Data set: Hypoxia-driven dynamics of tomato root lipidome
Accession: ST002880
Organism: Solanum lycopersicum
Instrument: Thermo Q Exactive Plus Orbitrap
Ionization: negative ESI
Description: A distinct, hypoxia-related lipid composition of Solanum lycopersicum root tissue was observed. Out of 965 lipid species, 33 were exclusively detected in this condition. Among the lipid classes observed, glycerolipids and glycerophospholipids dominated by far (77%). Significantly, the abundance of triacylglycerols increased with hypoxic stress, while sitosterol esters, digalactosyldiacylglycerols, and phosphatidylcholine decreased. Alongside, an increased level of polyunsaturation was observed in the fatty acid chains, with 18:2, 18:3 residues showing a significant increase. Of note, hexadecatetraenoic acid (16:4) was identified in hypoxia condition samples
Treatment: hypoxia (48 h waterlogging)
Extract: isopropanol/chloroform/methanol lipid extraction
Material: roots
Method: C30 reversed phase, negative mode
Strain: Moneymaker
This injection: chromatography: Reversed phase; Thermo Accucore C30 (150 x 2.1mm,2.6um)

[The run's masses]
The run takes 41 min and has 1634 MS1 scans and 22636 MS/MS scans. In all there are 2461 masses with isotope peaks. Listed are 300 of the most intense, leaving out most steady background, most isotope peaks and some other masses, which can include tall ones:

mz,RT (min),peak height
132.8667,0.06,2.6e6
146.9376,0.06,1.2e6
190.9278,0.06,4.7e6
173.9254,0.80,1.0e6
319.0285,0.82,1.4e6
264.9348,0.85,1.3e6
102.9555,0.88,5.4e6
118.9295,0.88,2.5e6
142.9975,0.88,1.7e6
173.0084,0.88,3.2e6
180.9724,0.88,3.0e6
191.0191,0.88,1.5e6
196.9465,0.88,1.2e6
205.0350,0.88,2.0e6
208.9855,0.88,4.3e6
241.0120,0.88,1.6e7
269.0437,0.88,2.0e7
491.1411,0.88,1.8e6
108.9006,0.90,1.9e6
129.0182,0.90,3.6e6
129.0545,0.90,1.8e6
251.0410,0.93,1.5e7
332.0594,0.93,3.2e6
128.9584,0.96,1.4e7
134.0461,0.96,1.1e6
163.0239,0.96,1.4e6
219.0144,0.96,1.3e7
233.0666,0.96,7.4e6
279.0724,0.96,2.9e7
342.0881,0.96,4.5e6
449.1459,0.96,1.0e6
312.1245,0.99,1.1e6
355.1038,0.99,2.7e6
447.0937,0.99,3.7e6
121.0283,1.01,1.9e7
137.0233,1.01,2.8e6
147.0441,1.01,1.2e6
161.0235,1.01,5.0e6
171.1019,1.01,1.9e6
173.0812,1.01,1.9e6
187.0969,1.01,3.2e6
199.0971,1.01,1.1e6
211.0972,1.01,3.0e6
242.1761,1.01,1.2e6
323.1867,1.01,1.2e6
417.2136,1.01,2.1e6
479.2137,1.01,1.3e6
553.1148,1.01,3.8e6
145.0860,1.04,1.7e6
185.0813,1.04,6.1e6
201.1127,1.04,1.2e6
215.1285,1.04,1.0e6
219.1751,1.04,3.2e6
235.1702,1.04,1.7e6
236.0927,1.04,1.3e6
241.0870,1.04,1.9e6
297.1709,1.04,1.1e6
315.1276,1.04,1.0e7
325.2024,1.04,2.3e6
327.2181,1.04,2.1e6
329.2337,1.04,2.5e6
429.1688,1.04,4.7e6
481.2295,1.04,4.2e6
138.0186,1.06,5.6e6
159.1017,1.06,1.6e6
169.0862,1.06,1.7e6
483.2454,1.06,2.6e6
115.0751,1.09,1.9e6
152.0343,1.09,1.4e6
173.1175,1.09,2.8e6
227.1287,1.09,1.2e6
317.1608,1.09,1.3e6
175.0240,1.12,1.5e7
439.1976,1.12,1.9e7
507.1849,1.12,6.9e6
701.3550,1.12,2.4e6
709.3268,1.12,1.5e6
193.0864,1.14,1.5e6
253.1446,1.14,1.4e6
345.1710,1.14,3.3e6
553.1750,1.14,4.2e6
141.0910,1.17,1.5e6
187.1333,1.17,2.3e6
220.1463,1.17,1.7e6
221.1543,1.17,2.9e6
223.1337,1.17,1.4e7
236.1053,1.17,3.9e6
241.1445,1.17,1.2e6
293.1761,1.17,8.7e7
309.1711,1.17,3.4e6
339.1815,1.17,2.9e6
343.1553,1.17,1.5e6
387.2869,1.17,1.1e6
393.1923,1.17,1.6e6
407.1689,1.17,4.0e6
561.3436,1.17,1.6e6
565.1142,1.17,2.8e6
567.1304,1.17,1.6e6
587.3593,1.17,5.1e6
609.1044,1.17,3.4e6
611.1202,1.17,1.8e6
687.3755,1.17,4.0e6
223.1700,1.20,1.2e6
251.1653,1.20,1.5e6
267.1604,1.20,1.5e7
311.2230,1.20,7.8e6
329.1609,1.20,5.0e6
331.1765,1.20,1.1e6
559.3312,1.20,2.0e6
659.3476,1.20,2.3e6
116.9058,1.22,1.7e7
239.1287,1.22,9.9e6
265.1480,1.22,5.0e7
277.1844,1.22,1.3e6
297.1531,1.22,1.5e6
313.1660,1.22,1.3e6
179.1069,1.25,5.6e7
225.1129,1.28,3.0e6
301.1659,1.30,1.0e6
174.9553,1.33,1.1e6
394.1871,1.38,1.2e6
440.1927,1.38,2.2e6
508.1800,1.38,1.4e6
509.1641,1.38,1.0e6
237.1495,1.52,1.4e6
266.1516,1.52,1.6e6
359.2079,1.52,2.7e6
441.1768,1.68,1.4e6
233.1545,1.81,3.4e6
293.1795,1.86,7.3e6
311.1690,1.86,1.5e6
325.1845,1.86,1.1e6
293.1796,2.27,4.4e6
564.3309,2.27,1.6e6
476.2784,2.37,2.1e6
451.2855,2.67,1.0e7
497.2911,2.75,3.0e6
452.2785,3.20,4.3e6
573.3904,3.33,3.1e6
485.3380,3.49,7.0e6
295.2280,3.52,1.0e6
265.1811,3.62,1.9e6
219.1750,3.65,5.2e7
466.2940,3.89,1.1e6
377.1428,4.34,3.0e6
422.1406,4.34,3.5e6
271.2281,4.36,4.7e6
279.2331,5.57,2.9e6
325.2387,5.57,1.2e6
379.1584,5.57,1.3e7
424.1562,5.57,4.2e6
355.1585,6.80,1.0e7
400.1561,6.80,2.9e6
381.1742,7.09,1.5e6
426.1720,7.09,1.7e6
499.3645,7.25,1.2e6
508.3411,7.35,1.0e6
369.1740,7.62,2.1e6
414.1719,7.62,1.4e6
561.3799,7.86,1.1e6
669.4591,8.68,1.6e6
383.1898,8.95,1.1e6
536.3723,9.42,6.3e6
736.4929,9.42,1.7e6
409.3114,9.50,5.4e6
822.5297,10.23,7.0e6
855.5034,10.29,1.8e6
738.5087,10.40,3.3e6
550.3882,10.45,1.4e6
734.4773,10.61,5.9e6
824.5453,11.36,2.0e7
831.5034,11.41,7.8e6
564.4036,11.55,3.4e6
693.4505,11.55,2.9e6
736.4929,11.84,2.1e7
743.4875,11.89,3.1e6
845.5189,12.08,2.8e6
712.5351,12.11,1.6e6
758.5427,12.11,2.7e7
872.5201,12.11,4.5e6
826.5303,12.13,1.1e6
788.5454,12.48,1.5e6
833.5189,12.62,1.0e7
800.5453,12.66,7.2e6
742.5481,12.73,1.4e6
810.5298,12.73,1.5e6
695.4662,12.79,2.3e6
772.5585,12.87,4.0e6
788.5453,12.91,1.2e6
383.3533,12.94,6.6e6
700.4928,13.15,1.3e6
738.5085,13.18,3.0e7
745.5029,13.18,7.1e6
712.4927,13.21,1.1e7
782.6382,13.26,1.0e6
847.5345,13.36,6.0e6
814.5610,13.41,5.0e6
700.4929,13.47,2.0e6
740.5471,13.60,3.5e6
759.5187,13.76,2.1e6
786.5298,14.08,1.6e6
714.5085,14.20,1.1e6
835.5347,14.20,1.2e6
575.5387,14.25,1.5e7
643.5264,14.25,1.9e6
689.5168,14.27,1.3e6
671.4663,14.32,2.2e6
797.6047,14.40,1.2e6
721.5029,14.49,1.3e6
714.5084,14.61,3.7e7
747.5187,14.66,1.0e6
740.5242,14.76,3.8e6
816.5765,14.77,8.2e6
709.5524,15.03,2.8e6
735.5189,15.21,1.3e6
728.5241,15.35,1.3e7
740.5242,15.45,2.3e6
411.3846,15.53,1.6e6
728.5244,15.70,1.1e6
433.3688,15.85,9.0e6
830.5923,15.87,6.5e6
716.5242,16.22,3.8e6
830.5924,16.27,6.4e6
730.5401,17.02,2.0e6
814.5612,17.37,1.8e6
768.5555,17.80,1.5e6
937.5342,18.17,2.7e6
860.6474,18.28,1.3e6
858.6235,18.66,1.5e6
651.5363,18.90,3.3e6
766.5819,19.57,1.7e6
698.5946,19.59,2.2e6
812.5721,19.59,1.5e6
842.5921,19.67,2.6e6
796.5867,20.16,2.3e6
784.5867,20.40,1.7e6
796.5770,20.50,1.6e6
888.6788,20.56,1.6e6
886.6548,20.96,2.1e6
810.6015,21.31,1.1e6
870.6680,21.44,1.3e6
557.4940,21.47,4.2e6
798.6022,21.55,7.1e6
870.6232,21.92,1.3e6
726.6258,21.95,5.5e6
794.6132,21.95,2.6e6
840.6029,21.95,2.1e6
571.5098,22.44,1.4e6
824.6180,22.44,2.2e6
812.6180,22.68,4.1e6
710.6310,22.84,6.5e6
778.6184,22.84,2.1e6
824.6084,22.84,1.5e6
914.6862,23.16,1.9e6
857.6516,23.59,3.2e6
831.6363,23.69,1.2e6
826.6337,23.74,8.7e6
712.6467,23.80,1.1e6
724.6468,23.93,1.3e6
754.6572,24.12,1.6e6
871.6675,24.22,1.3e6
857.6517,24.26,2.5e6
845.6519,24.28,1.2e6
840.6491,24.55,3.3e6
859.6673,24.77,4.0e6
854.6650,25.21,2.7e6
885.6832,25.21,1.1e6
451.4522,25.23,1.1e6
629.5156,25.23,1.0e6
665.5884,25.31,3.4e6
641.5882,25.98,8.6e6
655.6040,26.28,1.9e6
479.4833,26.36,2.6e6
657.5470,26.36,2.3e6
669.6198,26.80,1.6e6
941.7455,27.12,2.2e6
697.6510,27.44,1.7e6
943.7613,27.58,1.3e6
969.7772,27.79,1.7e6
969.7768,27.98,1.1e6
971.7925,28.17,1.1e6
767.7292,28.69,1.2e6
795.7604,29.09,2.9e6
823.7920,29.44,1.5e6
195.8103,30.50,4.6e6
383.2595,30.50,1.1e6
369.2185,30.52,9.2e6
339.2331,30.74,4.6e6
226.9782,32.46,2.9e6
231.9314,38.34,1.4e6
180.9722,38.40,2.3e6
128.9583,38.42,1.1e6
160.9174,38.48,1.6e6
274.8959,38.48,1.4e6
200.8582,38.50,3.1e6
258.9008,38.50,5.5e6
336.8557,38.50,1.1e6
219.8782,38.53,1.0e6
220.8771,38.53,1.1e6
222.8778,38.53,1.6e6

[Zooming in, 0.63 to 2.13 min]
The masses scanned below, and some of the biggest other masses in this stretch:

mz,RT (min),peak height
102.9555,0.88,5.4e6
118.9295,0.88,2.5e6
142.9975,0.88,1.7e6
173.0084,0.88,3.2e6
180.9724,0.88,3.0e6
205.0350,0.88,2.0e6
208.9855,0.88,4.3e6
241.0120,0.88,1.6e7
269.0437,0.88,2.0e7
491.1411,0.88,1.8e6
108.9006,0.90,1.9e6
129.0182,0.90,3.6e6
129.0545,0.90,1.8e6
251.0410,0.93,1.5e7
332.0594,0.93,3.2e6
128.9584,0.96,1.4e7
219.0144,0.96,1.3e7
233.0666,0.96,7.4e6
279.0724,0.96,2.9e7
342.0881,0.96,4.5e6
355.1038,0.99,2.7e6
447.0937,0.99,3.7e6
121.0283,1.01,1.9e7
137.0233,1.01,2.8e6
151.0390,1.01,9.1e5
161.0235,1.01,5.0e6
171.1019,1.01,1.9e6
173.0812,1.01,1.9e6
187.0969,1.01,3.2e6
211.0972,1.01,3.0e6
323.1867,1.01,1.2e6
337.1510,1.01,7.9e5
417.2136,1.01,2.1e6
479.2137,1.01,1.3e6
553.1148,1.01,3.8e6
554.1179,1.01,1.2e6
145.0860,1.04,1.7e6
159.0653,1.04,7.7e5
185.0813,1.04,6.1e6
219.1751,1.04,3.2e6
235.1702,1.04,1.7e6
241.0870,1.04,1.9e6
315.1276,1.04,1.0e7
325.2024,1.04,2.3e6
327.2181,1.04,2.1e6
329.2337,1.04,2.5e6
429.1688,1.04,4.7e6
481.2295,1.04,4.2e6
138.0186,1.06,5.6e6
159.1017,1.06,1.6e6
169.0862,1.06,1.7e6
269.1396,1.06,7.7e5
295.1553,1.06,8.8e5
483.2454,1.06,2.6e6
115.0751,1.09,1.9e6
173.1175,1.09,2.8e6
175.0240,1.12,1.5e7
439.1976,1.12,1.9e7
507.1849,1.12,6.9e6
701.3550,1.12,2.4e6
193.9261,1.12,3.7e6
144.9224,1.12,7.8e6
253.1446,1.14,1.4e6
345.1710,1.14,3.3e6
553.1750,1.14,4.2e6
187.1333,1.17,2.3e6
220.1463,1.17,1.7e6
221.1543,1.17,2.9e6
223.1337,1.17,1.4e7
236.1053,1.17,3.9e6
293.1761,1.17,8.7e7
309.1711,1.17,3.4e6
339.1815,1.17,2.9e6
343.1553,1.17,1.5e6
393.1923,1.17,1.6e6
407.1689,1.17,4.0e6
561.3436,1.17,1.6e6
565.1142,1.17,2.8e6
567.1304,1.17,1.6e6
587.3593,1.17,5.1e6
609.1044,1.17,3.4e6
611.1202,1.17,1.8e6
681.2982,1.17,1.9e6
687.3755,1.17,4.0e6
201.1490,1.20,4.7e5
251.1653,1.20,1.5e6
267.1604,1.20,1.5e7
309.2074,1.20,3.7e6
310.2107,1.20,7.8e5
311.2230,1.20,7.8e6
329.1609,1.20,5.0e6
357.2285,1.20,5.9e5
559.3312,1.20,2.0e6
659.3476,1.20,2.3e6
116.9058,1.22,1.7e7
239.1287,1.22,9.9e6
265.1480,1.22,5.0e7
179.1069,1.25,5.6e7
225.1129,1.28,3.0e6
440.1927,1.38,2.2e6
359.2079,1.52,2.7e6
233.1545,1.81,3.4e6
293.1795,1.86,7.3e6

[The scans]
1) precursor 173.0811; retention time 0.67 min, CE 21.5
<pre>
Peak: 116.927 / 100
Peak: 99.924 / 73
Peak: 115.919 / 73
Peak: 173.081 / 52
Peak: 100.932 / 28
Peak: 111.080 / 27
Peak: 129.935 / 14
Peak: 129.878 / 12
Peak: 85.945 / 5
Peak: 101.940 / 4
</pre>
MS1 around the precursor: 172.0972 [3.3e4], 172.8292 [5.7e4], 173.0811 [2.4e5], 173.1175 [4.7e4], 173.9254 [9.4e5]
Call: Reads as inorganic or metal-containing ion.

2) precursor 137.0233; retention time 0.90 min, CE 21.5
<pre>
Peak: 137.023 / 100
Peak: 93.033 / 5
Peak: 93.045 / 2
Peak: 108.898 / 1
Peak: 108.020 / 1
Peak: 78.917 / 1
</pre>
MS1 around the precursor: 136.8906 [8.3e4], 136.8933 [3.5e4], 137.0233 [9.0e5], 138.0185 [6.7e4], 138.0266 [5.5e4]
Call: Precursor loses CO2 to 93.033. No confident formula. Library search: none.

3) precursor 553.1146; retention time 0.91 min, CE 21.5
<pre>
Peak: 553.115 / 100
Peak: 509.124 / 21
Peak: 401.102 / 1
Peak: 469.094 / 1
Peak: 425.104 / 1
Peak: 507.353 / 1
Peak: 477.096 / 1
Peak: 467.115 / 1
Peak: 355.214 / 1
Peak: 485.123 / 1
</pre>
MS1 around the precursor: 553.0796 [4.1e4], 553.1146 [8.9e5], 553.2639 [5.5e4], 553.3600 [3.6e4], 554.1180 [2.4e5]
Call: Likely formula C31H22O10 ([M-H]-, ion C31H21O10-).
Peak formulas, by exact mass: 553.115 C31H21O10- precursor; 509.124 C30H21O8- loss of CO2; 469.094 C27H17O8- loss of C4H4O2; 425.104 C26H17O6- loss of C5H4O4; 401.102 C24H17O6- loss of C7H4O4

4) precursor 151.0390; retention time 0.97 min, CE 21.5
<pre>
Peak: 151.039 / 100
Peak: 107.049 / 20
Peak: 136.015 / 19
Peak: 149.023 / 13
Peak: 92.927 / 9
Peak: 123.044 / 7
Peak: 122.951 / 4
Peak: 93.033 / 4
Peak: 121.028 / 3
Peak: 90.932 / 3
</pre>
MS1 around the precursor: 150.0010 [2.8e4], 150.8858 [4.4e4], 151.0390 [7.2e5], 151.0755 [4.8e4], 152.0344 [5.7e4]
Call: Precursor loses CO to 123.044, CH2O to 121.028, CO2 to 107.049. No confident formula. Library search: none.

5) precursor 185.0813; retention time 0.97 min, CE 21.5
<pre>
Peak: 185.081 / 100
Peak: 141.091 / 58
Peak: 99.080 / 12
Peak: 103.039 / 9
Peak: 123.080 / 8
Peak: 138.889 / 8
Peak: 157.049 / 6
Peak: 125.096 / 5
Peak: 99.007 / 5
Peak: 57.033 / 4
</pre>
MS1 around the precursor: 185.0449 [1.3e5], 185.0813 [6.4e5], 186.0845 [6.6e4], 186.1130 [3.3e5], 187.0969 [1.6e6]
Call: Likely formula C9H14O4 ([M-H]-, ion C9H13O4-).

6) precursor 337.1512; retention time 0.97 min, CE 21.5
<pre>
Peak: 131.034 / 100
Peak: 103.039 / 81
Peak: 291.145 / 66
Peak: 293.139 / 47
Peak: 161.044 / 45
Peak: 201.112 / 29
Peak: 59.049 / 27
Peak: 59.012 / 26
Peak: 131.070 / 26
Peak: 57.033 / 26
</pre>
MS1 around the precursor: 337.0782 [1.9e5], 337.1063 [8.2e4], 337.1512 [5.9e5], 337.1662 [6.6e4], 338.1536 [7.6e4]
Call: Ion formula probably C14H25O9-. This scan alone may not settle the call.

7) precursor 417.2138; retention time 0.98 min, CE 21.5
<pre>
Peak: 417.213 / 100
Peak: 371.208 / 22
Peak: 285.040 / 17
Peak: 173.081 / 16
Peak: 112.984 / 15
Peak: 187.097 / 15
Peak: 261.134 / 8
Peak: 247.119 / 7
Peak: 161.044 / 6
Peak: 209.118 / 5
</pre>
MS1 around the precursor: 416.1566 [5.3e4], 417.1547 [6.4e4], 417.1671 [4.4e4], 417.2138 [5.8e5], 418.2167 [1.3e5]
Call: Precursor loses CH2O2 to 371.208. No confident formula. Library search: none.

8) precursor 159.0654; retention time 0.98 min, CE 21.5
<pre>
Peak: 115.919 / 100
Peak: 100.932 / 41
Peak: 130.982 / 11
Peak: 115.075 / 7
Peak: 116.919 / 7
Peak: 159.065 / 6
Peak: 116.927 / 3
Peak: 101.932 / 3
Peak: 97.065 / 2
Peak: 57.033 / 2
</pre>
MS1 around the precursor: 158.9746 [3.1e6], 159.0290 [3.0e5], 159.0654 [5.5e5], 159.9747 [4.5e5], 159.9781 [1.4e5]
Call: Reads as inorganic or metal-containing ion. The spectrum may be mixed.

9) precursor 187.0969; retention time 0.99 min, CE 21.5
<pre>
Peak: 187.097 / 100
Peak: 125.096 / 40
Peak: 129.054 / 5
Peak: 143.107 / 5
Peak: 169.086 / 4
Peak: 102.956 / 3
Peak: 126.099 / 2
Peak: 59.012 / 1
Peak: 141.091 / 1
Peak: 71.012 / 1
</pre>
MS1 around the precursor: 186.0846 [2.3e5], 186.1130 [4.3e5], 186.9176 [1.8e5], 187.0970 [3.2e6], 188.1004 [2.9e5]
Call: Likely formula C9H16O4 ([M-H]-, ion C9H15O4-).

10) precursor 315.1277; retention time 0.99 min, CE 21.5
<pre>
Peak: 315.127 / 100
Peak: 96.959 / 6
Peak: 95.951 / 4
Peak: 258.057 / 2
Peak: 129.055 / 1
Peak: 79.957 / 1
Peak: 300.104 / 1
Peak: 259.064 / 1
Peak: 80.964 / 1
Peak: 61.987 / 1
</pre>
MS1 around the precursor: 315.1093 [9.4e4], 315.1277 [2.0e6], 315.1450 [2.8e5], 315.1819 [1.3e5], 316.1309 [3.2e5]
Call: Ion formula probably C15H23O5S-. This scan alone may not settle the call.

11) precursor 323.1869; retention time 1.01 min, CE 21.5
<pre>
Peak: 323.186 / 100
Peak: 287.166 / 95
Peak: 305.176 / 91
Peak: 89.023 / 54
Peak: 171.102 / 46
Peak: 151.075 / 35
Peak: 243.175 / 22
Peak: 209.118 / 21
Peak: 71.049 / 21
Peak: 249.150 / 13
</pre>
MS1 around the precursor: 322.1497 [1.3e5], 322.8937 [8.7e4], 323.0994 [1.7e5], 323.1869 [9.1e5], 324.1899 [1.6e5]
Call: Composition C18H27O5-; not identified further. Class: Fatty Acyls.
Peak formulas, by exact mass: 323.186 C18H27O5- precursor; 305.176 C18H25O4- loss of H2O; 287.166 C18H23O3- loss of 2 H2O; 249.150 C15H21O3- loss of C3H6O2; 243.175 C17H23O- loss of CH4O4; 209.118 C12H17O3- loss of C6H10O2; 171.102 C9H15O3- loss of C9H12O2; 151.075 C9H11O2- loss of C9H16O3

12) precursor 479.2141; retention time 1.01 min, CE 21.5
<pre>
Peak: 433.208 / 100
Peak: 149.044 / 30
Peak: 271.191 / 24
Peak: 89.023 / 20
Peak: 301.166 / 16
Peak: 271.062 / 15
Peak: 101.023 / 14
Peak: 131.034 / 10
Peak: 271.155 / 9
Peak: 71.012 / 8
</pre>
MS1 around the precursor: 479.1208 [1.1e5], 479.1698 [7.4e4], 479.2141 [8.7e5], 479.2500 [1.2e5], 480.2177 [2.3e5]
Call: Composition C21H35O12-; not identified further.
Peak formulas, by exact mass: 433.208 C20H33O10- loss of CH2O2; 301.166 C15H25O6- loss of C6H10O6; 271.191 C15H27O4-; 271.155 C14H23O5-

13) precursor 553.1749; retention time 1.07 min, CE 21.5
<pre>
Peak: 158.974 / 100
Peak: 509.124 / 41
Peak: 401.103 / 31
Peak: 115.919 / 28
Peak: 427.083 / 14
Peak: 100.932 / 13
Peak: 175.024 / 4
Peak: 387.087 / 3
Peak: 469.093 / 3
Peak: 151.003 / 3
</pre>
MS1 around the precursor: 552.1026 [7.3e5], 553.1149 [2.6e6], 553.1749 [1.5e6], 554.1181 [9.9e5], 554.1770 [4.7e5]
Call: Ranked ion formulas (unconfirmed): C25H28F3N4O5S-, score 0.27. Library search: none. The spectrum may be mixed.

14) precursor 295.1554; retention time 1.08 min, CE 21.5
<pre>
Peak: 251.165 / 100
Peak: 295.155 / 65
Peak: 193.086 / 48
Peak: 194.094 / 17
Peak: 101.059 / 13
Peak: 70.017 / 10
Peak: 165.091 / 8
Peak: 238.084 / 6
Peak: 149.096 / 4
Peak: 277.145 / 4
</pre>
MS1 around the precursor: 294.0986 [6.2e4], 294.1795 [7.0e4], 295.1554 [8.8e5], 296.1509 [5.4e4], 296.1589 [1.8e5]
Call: Likely formula C16H24O5 ([M-H]-, ion C16H23O5-).
Possible structures for C16H24O5 [M-H]- (probability): 7% CC(C)C1OC(=O)C2C1C1CCC2(OC(=O)C(C)(C)C)O1; 5% CC(C)CCC(=O)C1(O)CC(=O)C(C(=O)CC(C)C)=C1O; 4% CC1=C(O)C(O)(CC(C)C)C(=O)C(C(=O)CC(C)C)=C1O (in silico); 3% CC(C)CCC1=C(O)C(O)C(=O)C(C(=O)CC(C)C)=C1O; 81% none of these
Peak formulas, by exact mass: 295.155 C16H23O5- precursor; 251.165 C15H23O3- loss of CO2; 194.094 C11H14O3-•; 193.086 C11H13O3- loss of C5H10O2

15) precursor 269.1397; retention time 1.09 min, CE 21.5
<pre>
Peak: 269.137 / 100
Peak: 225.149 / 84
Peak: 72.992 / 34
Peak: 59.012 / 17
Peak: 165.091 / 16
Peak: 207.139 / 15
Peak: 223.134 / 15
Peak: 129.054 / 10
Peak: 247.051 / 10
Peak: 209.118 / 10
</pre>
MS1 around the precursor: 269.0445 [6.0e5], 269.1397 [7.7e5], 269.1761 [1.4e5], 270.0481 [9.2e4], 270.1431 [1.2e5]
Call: Composition C14H21O5-; not identified further.
Peak formulas, by exact mass: 269.137 C14H21O5- precursor; 225.149 C13H21O3- loss of CO2; 223.134 C13H19O3- loss of CH2O2; 209.118 C12H17O3- loss of C2H4O2; 207.139 C13H19O2- loss of CH2O3

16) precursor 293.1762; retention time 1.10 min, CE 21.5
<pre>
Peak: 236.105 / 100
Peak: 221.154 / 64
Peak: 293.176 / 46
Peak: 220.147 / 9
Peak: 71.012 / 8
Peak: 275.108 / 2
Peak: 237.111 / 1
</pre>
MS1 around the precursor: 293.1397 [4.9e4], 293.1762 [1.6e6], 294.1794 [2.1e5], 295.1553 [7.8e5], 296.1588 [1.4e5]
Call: Composition C17H25O4-; not identified further.
Peak formulas, by exact mass: 293.176 C17H25O4- precursor; 236.105 C13H16O4-•; 221.154 C14H21O2- loss of C3H4O2

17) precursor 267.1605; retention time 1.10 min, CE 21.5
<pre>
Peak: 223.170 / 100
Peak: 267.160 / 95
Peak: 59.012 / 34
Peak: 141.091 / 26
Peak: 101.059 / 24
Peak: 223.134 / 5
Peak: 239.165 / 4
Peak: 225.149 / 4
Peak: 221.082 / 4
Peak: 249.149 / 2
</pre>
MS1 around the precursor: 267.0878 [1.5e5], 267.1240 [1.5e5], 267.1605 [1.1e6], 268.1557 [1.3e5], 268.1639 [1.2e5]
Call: Composition C15H23O4-; not identified further.
Peak formulas, by exact mass: 267.160 C15H23O4- precursor; 239.165 C14H23O3- loss of CO; 223.170 C14H23O2- loss of CO2; 223.134 C13H19O3- loss of C2H4O

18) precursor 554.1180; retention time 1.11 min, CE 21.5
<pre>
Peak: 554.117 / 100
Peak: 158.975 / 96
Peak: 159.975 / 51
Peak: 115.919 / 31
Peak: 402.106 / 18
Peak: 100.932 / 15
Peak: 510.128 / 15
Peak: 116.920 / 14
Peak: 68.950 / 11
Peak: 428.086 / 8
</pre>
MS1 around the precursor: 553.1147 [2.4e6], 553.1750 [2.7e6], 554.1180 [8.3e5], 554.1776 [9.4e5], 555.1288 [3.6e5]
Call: Ion formula probably C31H21O10-. What was isolated is the M+1 isotope of that ion. The spectrum may be mixed.

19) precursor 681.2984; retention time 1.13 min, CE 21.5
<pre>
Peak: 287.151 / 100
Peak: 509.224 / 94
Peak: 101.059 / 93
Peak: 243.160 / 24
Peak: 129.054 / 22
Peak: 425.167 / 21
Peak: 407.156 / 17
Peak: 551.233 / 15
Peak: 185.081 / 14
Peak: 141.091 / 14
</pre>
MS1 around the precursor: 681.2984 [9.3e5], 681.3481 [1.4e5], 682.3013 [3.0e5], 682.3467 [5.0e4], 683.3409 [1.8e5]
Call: Likely formula C29H48O15 ([M+HCOO]-, ion C30H49O17-). Class: Saccharolipids.
Possible structures for C29H48O15 [M+HCOO]- (probability): 7% CCC(C)C(=O)OC1C(CO)OC(OC2(CO)OC(COC(C)=O)C(O)C2O)C(OC(=O)C(C)CC)C1OC(=O)C(C)CC; 5% CCCCC(=O)OC1C(CO)OC(OC2(CO)OC(CO)C(OC(C)=O)C2O)C(OC(=O)CCCC)C1OC(=O)CCCC; 3% CCC(C)C(=O)OC1C(COC(C)=O)OC(OC2(CO)OC(CO)C(O)C2O)C(OC(=O)C(C)CC)C1OC(=O)C(C)CC (in silico); 85% none of these
Peak formulas, by exact mass: 551.233 C24H39O14- loss of C6H10O3; 509.224 C22H37O13- loss of C8H12O4; 425.167 C17H29O12-; 407.156 C17H27O11-; 287.151 C14H23O6-; 243.160 C13H23O4-

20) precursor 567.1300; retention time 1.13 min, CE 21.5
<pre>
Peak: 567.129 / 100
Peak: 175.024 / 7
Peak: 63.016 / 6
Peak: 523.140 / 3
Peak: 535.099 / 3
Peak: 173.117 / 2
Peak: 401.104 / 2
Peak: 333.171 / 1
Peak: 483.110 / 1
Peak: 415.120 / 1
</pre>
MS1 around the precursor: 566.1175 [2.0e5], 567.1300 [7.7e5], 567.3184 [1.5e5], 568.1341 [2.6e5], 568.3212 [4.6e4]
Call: Ion formula probably C32H23O10-.

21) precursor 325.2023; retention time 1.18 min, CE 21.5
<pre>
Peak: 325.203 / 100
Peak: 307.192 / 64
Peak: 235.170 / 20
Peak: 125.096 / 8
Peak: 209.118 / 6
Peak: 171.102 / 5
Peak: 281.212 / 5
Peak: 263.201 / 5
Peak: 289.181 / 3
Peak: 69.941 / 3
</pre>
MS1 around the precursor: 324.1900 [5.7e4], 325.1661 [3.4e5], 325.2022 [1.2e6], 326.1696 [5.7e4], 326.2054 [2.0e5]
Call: Likely formula C18H30O5 ([M-H]-, ion C18H29O5-).
Peak formulas, by exact mass: 325.203 C18H29O5- precursor; 307.192 C18H27O4- loss of H2O; 289.181 C18H25O3- loss of 2 H2O; 281.212 C17H29O3- loss of CO2; 263.201 C17H27O2- loss of CH2O3; 235.170 C15H23O2- loss of C3H6O3; 209.118 C12H17O3- loss of C6H12O2; 171.102 C9H15O3- loss of C9H14O2

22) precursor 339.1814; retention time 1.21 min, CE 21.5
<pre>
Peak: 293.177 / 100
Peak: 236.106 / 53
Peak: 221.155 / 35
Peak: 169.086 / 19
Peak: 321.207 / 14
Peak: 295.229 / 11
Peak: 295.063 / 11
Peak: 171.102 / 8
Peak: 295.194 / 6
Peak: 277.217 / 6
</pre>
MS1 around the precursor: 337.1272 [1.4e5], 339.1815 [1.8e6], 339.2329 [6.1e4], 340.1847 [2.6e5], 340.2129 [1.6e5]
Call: Appears at about the same time as scan 16, and together they fit one molecule, C17H26O4, as [M-H]- there and [M+HCOO]- here. The ion is then C18H27O6-.
Peak formulas, by exact mass: 293.177 C17H25O4- loss of CH2O2; 236.106 C13H16O4-•; 221.155 C14H21O2- loss of C4H6O4; 171.102 C9H15O3- loss of C9H12O3; 169.086 C9H13O3- loss of C9H14O3

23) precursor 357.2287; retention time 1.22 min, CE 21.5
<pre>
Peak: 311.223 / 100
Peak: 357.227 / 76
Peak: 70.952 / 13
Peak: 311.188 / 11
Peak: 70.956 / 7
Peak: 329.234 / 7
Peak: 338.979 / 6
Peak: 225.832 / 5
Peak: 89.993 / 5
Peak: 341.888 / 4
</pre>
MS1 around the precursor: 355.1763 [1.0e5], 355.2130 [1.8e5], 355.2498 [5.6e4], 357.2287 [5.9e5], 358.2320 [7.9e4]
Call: Composition C19H33O6-; not identified further.
Peak formulas, by exact mass: 357.227 C19H33O6- precursor; 329.234 C18H33O5- loss of CO; 311.223 C18H31O4- loss of CH2O2

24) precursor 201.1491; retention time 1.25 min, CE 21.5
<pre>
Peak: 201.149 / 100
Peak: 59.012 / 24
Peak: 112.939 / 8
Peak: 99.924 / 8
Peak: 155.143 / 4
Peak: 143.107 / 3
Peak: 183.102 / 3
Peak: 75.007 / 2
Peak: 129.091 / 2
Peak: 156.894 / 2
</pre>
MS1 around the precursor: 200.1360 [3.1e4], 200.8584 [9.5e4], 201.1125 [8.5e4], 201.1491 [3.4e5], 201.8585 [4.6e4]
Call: Ion formula probably C11H21O3-.

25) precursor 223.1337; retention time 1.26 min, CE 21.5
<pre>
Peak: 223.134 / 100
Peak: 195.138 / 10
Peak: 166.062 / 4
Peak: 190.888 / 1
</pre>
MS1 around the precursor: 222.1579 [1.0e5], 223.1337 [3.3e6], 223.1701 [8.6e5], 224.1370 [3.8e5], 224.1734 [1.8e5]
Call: Composition C13H19O3-; not identified further. May be an in-source fragment.
Peak formulas, by exact mass: 223.134 C13H19O3- precursor; 195.138 C12H19O2- loss of CO

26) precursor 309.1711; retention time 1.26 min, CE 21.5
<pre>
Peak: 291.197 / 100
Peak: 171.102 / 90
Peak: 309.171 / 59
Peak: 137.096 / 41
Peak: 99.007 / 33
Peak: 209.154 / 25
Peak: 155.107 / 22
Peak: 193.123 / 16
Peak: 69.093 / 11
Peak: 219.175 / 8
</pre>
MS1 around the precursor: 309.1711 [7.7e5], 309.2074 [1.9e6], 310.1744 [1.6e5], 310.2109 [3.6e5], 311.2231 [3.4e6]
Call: Composition C17H25O5-; not identified further. This scan alone may not settle the call. The spectrum may be mixed.

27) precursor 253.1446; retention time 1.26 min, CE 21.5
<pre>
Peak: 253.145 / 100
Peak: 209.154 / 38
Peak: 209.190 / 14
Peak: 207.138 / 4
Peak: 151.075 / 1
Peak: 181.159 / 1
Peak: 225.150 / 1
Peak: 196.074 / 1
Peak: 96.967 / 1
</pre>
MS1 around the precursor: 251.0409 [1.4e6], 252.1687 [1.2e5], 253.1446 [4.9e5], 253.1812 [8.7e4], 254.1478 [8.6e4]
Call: Composition C14H21O4-; not identified further.
Peak formulas, by exact mass: 253.145 C14H21O4- precursor; 209.154 C13H21O2- loss of CO2

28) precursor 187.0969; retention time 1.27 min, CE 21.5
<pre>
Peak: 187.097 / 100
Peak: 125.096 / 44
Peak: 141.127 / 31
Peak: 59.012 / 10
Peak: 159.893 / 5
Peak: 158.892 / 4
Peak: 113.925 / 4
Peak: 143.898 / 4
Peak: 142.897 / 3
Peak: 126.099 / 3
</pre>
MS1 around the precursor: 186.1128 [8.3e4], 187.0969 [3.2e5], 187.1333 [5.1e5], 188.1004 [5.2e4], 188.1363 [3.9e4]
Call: Composition C9H15O4-; not identified further. The spectrum may be mixed.

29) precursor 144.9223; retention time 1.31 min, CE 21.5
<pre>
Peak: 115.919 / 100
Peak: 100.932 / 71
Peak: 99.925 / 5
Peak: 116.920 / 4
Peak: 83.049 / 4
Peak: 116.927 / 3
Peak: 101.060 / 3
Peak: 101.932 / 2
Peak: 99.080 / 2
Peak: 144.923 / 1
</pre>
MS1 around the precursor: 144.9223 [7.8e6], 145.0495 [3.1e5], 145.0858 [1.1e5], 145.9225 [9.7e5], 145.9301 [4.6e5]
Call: Reads as inorganic or metal-containing ion.

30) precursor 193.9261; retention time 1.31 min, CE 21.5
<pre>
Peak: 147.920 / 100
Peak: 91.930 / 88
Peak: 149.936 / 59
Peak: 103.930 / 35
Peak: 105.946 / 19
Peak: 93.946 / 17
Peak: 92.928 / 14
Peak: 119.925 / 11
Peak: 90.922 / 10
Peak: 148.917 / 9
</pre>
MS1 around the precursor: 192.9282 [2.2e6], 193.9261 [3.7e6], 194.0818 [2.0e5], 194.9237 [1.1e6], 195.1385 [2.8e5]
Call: Reads as inorganic or metal-containing ion.

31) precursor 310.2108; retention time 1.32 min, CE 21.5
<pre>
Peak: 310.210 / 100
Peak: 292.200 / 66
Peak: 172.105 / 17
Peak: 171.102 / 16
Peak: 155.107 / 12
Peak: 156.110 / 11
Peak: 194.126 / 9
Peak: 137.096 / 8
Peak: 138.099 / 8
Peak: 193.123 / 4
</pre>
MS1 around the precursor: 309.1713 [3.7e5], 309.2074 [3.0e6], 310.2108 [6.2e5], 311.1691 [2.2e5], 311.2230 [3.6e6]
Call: Composition C18H29O4-; not identified further. What was isolated is the M+1 isotope of that ion.

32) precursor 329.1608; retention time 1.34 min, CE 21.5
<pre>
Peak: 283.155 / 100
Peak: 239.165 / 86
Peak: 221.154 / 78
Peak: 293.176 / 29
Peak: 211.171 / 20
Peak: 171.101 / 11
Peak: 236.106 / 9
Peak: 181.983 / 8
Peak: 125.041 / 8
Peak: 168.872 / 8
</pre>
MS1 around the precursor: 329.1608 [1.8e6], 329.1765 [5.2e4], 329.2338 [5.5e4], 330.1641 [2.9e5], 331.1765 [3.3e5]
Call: Composition C16H25O7-; not identified further.
Peak formulas, by exact mass: 283.155 C15H23O5- loss of CH2O2; 239.165 C14H23O3- loss of C2H2O4; 221.154 C14H21O2- loss of C2H4O5; 211.171 C13H23O2- loss of C3H2O5

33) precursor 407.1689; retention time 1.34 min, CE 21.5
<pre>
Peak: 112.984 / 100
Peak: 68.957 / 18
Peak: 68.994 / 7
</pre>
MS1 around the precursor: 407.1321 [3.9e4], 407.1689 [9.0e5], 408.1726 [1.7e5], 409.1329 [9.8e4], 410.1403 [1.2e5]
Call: This mass peaks at the same time as that of scan 16, and together they fit one molecule, C17H26O4, as [M-H]- there and [M+CF3COO]- here. That would make the ion C19H26F3O6-.

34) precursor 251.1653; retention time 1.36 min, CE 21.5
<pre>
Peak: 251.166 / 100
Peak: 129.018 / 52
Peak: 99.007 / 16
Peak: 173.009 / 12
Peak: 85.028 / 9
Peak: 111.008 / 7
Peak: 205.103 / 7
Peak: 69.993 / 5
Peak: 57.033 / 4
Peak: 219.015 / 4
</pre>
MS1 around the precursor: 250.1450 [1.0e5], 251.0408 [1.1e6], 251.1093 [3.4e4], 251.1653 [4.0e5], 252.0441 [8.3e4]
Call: Ion formula probably C15H23O3-. The spectrum may be mixed.

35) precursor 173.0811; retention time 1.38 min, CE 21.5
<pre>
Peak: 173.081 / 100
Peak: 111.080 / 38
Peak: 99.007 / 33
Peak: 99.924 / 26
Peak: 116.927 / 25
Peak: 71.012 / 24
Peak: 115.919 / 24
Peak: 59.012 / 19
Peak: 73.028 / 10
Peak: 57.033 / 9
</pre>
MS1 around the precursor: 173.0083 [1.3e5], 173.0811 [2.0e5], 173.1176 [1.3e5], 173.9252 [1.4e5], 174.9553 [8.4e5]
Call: Reads as inorganic or metal-containing ion. This scan alone may not settle the call. The spectrum may be mixed.

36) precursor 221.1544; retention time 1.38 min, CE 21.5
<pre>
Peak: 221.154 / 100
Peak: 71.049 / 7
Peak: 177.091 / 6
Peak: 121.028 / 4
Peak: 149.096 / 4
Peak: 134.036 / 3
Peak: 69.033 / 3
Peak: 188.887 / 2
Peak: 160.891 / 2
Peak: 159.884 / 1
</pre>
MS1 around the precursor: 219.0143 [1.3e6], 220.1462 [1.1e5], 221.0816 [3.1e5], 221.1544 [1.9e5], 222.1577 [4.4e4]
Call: This mass peaks at the same time as that of scan 16, whose fragments include this mass, so it may be a piece broken off in the ion source. Without that clue: Ion formula probably C14H21O2-. May be an in-source fragment. The spectrum may be mixed.

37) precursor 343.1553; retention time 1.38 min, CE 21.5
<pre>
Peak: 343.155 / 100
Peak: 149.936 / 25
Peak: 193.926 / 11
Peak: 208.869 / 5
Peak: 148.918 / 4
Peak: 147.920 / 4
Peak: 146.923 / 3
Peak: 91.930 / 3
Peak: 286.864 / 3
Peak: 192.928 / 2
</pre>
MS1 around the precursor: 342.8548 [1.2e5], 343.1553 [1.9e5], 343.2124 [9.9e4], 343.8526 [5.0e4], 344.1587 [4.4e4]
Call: Ion formula probably C20H23O5-. This scan alone may not settle the call. The spectrum may be mixed.

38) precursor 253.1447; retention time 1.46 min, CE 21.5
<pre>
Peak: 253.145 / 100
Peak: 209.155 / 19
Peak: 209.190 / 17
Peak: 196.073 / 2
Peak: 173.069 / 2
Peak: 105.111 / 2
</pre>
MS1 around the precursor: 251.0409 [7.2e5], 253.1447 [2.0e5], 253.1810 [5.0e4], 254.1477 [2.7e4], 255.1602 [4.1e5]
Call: Composition C14H21O4-; not identified further.
Peak formulas, by exact mass: 253.145 C14H21O4- precursor; 209.155 C13H21O2- loss of CO2

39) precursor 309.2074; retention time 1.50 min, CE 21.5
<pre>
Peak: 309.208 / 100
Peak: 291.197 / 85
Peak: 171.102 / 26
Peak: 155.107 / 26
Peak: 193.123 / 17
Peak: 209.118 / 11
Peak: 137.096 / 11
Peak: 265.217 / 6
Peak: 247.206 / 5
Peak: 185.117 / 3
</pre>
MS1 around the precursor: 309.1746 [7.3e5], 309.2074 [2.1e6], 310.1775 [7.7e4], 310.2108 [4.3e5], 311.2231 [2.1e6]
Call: Likely formula C18H30O4 ([M-H]-, ion C18H29O4-). Class: Fatty Acyls.
Peak formulas, by exact mass: 309.208 C18H29O4- precursor; 291.197 C18H27O3- loss of H2O; 265.217 C17H29O2- loss of CO2; 247.206 C17H27O- loss of CH2O3; 209.118 C12H17O3- loss of C6H12O; 193.123 C12H17O2- loss of C6H12O2; 171.102 C9H15O3- loss of C9H14O

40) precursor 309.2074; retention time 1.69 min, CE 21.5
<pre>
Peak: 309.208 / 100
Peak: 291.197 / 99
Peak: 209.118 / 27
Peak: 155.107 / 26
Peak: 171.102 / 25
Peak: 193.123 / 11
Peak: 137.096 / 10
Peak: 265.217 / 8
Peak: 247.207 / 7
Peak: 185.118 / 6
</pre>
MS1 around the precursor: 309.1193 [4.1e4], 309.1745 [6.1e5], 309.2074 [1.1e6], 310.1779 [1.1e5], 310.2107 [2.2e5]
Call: Likely formula C18H30O4 ([M-H]-, ion C18H29O4-). Class: Fatty Acyls.
Peak formulas, by exact mass: 309.208 C18H29O4- precursor; 291.197 C18H27O3- loss of H2O; 265.217 C17H29O2- loss of CO2; 247.207 C17H27O- loss of CH2O3; 209.118 C12H17O3- loss of C6H12O; 193.123 C12H17O2- loss of C6H12O2; 185.118 C10H17O3- loss of C8H12O; 171.102 C9H15O3- loss of C9H14O

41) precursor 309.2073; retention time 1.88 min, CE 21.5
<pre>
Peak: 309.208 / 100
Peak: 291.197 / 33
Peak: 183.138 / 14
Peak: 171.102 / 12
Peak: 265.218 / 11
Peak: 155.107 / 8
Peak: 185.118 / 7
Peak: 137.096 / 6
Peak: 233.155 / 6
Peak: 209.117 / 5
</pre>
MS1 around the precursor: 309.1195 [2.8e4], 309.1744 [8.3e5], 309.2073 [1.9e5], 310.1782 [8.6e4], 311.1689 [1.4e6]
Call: Likely formula C18H30O4 ([M-H]-, ion C18H29O4-). Class: Fatty Acyls.
Peak formulas, by exact mass: 309.208 C18H29O4- precursor; 291.197 C18H27O3- loss of H2O; 265.218 C17H29O2- loss of CO2; 233.155 C15H21O2- loss of C3H8O2; 209.117 C12H17O3- loss of C6H12O; 185.118 C10H17O3- loss of C8H12O; 183.138 C11H19O2- loss of C7H10O2; 171.102 C9H15O3- loss of C9H14O; 155.107 C9H15O2- loss of C9H14O2; 137.096 C9H13O- loss of C9H16O3

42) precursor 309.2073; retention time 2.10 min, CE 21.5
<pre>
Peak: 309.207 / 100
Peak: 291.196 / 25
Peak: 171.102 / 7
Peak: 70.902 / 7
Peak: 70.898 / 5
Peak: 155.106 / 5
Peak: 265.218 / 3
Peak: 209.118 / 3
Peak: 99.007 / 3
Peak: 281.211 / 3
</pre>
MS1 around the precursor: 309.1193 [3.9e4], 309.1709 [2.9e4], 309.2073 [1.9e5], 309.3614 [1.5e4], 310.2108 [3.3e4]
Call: Likely formula C18H30O4 ([M-H]-, ion C18H29O4-).
Peak formulas, by exact mass: 309.207 C18H29O4- precursor; 291.196 C18H27O3- loss of H2O; 281.211 C17H29O3- loss of CO; 265.218 C17H29O2- loss of CO2; 209.118 C12H17O3- loss of C6H12O; 171.102 C9H15O3- loss of C9H14O

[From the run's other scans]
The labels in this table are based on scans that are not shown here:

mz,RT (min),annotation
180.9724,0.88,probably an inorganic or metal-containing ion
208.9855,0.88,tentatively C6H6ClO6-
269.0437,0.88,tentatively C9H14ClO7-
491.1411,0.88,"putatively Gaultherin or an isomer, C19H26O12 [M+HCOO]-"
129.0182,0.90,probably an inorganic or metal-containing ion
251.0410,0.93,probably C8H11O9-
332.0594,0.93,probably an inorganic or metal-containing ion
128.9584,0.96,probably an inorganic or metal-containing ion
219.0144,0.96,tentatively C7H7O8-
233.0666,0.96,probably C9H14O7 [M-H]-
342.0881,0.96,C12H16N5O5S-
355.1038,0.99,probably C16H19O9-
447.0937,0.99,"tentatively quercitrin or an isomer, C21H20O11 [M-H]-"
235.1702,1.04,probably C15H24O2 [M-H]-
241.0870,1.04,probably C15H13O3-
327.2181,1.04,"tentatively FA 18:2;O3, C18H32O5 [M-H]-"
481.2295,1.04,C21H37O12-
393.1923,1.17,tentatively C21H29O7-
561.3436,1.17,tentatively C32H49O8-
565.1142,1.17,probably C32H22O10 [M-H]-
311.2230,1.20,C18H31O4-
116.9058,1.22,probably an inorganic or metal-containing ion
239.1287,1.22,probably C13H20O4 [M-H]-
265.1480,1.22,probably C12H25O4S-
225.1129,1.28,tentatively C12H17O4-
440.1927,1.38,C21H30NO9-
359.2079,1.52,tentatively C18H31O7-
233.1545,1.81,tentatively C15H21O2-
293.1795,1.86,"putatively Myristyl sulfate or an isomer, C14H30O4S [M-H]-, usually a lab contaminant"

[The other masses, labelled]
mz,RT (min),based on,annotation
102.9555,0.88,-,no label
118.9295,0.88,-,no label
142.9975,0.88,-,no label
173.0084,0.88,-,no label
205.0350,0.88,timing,probably [M-H]- of the molecule that gives 251.0410 (C7H10O7)
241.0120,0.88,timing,probably [M+Cl]- of the molecule that gives 251.0410 (C7H10O7)
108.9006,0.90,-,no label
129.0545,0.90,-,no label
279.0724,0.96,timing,probably [M+HCOO]- of the molecule that gives 233.0666 (C9H14O7)
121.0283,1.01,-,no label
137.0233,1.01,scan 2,no label
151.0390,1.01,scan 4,no label
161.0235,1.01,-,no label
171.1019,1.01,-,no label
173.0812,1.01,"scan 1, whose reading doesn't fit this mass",no label
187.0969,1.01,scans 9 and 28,probably C9H16O4 [M-H]-
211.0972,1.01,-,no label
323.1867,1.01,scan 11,C18H27O5-
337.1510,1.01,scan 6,tentatively C14H25O9-
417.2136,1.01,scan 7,no label
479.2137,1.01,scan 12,C21H35O12-
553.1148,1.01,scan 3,probably C31H22O10 [M-H]-
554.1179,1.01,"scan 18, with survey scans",probably an isotope peak of 553.1148
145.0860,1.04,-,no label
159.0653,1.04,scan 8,probably an inorganic or metal-containing ion
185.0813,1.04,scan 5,probably C9H14O4 [M-H]-
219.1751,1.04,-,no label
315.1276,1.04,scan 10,tentatively C15H23O5S-
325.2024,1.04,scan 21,probably C18H30O5 [M-H]-
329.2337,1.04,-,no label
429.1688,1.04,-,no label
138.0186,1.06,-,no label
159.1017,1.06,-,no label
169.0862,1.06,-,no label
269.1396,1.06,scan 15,C14H21O5-
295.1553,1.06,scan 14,probably C16H24O5 [M-H]-
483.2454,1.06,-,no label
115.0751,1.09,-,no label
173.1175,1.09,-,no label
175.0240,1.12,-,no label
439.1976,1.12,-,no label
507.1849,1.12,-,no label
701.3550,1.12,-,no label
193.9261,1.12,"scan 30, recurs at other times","probably an inorganic or metal-containing ion (perhaps background, or a peak's tail)"
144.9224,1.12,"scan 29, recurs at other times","probably an inorganic or metal-containing ion (perhaps background, or a peak's tail)"
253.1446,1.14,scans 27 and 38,C14H21O4-
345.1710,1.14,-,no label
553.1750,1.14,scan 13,no label
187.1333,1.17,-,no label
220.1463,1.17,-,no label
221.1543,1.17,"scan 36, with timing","C14H21O2-, probably an in-source fragment of the molecule that gives 293.1761 (C17H26O4)"
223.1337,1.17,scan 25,probably C13H19O3-
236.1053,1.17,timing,probably an in-source fragment of the molecule that gives 293.1761 (C17H26O4)
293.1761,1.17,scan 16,"C17H25O4-, which with 339.1815, 407.1689, 587.3593, 221.1543 and 236.1053 fits [M-H]- of C17H26O4"
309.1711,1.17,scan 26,probably C17H25O5- (the spectrum may be mixed)
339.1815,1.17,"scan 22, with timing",probably [M+HCOO]- of the molecule that gives 293.1761 (C17H26O4)
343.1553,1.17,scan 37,tentatively C20H23O5- (the spectrum may be mixed)
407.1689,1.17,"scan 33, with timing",probably [M+CF3COO]- of the molecule that gives 293.1761 (C17H26O4)
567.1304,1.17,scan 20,tentatively C32H23O10-
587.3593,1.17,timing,probably [2M-H]- of the molecule that gives 293.1761 (C17H26O4)
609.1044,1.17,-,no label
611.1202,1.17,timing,probably [M+HCOO]- of the molecule that gives 565.1142 (C32H22O10)
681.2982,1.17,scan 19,probably C29H48O15 [M+HCOO]-
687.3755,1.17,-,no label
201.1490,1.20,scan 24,tentatively C11H21O3-
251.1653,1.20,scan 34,tentatively C15H23O3- (the spectrum may be mixed)
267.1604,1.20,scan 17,C15H23O4-
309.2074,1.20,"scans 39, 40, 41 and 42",probably C18H30O4 [M-H]-
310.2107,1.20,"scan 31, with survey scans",probably an isotope peak of 309.2074
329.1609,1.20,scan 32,C16H25O7-
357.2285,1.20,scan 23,C19H33O6-
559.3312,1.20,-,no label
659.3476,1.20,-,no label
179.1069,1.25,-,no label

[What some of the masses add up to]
- At 0.93 min, 3 masses probably come from one molecule, C7H10O7: 251.0410 [M+HCOO]-, 205.0350 [M-H]- and 241.0120 [M+Cl]-.
- At 0.96 min, 2 masses probably come from one molecule, C9H14O7: 233.0666 [M-H]- and 279.0724 [M+HCOO]-.
- At 1.17 min, 2 masses probably come from one molecule, C32H22O10: 565.1142 [M-H]- and 611.1202 [M+HCOO]-.
- At 1.17 min, 6 masses probably come from one molecule, C17H26O4: 293.1761 [M-H]-, 339.1815 [M+HCOO]-, 407.1689 [M+CF3COO]-, 587.3593 [2M-H]-, 221.1543 fragment and 236.1053 fragment.